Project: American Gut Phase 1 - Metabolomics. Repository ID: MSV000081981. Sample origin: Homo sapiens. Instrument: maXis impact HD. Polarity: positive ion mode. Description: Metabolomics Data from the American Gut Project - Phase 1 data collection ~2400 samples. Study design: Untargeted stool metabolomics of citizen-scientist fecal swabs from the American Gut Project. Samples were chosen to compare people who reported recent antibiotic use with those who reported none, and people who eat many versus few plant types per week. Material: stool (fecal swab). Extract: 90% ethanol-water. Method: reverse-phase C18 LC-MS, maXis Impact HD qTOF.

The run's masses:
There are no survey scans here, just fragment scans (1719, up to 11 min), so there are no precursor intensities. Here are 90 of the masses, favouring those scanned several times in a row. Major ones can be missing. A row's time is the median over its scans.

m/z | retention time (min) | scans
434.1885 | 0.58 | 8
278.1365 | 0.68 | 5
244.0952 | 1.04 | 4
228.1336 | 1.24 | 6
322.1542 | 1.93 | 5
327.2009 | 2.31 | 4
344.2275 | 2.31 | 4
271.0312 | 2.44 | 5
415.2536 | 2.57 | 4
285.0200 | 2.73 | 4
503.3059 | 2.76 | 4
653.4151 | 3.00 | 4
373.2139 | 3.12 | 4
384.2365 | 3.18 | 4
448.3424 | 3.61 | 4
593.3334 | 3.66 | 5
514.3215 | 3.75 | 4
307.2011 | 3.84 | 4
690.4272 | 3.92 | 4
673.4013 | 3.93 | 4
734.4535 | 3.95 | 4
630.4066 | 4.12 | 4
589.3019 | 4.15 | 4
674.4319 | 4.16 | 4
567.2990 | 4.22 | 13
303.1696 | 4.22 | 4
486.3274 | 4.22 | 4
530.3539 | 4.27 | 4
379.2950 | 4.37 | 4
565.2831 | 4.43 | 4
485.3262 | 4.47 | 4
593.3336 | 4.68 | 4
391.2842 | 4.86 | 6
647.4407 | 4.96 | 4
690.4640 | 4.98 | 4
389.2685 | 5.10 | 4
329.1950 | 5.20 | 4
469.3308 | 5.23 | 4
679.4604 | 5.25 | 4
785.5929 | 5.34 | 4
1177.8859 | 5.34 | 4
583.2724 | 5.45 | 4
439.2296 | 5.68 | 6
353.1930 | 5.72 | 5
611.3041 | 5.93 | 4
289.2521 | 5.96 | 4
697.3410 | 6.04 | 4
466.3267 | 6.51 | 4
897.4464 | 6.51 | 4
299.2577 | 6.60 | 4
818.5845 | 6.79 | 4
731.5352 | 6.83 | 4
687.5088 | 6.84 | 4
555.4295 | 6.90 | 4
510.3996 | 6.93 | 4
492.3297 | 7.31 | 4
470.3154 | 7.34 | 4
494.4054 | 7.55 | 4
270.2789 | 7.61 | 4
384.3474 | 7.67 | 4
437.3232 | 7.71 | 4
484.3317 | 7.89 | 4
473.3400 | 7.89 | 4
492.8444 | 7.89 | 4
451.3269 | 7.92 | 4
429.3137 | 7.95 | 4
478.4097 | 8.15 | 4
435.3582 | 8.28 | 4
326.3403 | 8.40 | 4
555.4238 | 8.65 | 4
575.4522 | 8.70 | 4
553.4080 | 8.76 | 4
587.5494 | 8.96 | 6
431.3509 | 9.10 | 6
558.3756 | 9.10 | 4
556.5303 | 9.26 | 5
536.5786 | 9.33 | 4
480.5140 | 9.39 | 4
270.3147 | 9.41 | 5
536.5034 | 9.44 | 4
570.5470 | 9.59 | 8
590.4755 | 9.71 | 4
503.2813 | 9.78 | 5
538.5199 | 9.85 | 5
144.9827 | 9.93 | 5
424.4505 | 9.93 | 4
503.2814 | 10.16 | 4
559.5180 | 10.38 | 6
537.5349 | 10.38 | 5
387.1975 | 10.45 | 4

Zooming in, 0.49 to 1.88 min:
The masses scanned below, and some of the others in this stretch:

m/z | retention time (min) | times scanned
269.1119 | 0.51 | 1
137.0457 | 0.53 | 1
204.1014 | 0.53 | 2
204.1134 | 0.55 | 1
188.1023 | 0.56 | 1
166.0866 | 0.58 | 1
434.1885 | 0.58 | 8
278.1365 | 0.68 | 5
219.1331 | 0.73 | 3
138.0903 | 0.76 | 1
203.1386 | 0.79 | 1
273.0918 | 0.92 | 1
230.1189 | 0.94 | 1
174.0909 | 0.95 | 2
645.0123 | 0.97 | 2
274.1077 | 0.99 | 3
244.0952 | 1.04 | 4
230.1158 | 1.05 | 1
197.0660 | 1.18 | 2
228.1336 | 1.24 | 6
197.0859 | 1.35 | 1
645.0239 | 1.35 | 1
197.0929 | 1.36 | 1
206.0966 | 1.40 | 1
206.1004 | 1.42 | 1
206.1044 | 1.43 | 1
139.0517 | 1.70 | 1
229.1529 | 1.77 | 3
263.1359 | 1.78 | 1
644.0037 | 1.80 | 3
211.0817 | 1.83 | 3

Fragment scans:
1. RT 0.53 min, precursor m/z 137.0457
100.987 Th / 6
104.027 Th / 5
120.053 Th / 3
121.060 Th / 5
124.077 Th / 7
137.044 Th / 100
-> Tentative composition C5H5N4O+.

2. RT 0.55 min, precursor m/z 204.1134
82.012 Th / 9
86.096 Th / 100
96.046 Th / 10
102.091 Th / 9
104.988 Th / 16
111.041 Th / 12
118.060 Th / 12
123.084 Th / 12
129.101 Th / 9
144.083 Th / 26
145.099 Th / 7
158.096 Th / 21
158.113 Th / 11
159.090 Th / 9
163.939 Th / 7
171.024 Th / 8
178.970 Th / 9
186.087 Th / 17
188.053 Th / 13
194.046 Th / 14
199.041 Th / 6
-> Likely formula C11H13N3O ([M+H]+, ion C11H14N3O+).

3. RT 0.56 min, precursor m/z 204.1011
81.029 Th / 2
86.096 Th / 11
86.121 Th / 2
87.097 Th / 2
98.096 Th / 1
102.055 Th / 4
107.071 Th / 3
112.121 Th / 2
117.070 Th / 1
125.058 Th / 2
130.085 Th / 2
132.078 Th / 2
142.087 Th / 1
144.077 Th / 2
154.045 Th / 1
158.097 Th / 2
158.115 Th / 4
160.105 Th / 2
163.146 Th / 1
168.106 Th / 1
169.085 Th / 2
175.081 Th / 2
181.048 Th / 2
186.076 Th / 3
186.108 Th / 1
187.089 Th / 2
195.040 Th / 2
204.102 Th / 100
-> Tentative composition C12H14NO2+. This scan alone may not settle the call.

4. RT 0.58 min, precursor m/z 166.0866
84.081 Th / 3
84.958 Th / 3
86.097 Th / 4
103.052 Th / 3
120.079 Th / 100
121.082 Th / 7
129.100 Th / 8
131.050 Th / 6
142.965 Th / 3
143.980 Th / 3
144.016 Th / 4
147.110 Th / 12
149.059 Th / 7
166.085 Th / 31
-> The ion is C9H12NO2+. This scan alone may not settle the call.

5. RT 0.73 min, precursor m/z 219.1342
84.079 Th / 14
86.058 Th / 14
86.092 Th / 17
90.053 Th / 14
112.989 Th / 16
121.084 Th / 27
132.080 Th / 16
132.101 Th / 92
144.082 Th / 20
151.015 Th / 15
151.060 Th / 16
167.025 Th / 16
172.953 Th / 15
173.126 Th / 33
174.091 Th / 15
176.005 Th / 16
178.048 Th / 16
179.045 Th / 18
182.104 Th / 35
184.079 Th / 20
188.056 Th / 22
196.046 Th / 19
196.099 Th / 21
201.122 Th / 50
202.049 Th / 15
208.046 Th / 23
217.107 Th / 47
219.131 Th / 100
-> Likely formula C9H18N2O4 ([M+H]+, ion C9H19N2O4+).

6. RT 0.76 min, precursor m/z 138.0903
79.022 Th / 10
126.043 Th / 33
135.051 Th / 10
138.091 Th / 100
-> Tentative composition C8H12NO+. This scan alone may not settle the call.

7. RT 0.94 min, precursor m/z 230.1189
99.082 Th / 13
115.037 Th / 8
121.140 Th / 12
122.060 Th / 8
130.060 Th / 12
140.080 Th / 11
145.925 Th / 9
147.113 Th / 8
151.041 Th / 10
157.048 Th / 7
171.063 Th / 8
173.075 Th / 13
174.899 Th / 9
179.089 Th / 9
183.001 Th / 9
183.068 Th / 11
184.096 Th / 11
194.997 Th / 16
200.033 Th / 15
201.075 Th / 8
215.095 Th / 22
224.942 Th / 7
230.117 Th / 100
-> Tentative composition C14H16NO2+. This scan alone may not settle the call.

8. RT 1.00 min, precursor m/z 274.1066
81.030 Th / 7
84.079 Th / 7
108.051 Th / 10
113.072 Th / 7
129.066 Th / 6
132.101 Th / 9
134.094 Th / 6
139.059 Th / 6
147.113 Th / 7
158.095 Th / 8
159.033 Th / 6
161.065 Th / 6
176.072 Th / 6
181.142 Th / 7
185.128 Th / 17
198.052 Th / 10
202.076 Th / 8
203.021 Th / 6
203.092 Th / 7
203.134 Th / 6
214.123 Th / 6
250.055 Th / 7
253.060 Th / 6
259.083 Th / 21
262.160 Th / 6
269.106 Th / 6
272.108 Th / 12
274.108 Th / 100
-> Tentative composition C15H16NO4+. This scan alone may not settle the call.

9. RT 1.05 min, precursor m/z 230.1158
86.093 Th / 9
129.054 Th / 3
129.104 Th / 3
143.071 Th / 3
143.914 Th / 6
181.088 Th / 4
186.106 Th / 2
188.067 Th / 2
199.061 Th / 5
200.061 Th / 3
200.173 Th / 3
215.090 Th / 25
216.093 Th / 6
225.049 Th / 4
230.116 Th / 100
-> Tentative composition C14H16NO2+. This scan alone may not settle the call.

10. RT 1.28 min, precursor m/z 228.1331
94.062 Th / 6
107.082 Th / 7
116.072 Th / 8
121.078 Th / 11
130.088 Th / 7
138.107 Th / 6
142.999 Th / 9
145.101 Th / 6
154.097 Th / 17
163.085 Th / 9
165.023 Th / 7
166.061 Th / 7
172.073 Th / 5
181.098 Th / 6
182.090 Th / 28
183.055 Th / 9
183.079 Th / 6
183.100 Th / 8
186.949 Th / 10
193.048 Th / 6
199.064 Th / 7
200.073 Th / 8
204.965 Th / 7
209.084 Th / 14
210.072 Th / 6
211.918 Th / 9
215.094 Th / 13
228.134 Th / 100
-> Tentative composition C10H18N3O3+. This spectrum alone may not be enough to confirm it.

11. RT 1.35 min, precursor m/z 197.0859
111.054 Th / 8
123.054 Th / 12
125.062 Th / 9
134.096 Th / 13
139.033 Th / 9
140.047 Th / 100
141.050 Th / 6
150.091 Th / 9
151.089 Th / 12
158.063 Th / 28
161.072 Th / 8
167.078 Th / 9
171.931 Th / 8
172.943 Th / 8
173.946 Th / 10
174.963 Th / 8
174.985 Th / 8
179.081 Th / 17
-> Small ions: 134.096 C9H12N+.

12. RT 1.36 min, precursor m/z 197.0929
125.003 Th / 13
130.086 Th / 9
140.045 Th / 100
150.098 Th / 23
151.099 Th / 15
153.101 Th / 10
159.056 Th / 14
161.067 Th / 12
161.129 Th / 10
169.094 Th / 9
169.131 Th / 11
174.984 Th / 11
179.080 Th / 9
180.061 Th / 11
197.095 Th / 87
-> Tentative composition C9H13N2O3+. This spectrum alone may not be enough to confirm it.

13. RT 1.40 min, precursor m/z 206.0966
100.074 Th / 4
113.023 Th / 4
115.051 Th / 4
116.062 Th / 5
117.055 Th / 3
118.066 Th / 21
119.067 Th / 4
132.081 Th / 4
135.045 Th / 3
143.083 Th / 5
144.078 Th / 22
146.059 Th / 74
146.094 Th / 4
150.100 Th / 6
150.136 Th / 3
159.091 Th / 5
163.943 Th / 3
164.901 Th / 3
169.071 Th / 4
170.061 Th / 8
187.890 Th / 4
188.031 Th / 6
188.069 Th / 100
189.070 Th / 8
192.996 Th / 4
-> Not annotated.

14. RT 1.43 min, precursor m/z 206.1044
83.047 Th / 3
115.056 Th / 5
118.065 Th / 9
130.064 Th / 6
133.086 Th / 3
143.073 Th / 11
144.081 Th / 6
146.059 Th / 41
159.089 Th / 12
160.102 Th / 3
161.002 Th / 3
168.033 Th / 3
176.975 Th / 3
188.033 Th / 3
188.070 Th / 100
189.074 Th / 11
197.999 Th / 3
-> Small ions: 144.081 C10H10N+.

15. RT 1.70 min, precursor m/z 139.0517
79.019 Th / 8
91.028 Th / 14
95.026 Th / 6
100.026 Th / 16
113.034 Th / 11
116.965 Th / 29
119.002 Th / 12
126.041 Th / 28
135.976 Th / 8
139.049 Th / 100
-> Small ions: 113.034 C4H5N2O2+.

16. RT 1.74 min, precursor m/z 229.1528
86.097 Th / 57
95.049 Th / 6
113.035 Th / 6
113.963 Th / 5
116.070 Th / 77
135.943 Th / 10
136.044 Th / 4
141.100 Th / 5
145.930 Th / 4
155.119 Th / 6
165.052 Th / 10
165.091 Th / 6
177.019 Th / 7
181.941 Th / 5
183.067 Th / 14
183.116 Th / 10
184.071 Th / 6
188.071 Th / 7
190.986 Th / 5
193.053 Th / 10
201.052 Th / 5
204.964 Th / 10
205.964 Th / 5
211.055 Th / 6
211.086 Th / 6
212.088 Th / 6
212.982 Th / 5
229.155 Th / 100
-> Small ions: 155.119 C8H15N2O+, 116.070 C5H10NO2+, 86.097 C5H12N+.

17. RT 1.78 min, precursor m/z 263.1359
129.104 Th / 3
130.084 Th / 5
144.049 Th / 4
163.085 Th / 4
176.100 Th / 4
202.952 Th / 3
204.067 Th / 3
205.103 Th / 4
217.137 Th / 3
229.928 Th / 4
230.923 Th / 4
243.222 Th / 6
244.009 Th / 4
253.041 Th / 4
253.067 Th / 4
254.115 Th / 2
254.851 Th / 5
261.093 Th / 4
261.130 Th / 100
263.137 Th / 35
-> Tentative composition C12H20N2NaO3+. Another ion of the same compound would help confirm this.

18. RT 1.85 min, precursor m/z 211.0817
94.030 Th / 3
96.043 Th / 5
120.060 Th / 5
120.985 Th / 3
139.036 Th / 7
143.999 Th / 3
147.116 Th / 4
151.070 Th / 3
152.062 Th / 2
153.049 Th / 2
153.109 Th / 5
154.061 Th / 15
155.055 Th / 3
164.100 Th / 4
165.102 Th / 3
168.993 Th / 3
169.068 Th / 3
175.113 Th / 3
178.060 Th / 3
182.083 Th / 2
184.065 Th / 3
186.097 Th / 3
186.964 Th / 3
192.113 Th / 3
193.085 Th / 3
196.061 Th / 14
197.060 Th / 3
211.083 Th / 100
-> [M+H]+ of C8H10N4O3; best candidate, uncertain: 1,3,7-trimethyluric acid, Cn1c(=O)c2c(nc(O)n2C)n(C)c1=O.

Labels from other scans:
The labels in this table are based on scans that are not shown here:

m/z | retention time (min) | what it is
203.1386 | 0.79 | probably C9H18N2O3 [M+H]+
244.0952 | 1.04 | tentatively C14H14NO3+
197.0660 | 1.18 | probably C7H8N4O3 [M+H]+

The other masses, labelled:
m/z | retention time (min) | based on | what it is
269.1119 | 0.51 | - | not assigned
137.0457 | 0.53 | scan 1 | tentatively C5H5N4O+
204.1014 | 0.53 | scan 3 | tentatively C12H14NO2+
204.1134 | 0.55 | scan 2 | probably C11H13N3O [M+H]+
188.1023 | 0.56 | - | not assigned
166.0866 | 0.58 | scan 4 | probably C9H12NO2+
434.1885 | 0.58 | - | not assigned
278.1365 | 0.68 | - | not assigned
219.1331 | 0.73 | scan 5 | probably C9H18N2O4 [M+H]+
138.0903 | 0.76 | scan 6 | tentatively C8H12NO+
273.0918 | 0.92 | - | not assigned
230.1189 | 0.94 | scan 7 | tentatively C14H16NO2+
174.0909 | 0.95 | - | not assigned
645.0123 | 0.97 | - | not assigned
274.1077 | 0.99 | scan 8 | tentatively C15H16NO4+
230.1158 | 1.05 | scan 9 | tentatively C14H16NO2+
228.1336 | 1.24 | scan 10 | tentatively C10H18N3O3+
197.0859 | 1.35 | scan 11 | not assigned
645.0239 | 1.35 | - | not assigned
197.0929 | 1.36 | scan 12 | tentatively C9H13N2O3+
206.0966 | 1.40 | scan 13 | not assigned
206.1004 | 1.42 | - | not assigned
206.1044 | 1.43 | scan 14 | not assigned
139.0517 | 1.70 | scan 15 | not assigned
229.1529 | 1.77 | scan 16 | not assigned
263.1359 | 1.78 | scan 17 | tentatively C12H20N2NaO3+
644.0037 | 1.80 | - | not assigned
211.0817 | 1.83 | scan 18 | tentatively 1,3,7-trimethyluric acid, C8H10N4O3 [M+H]+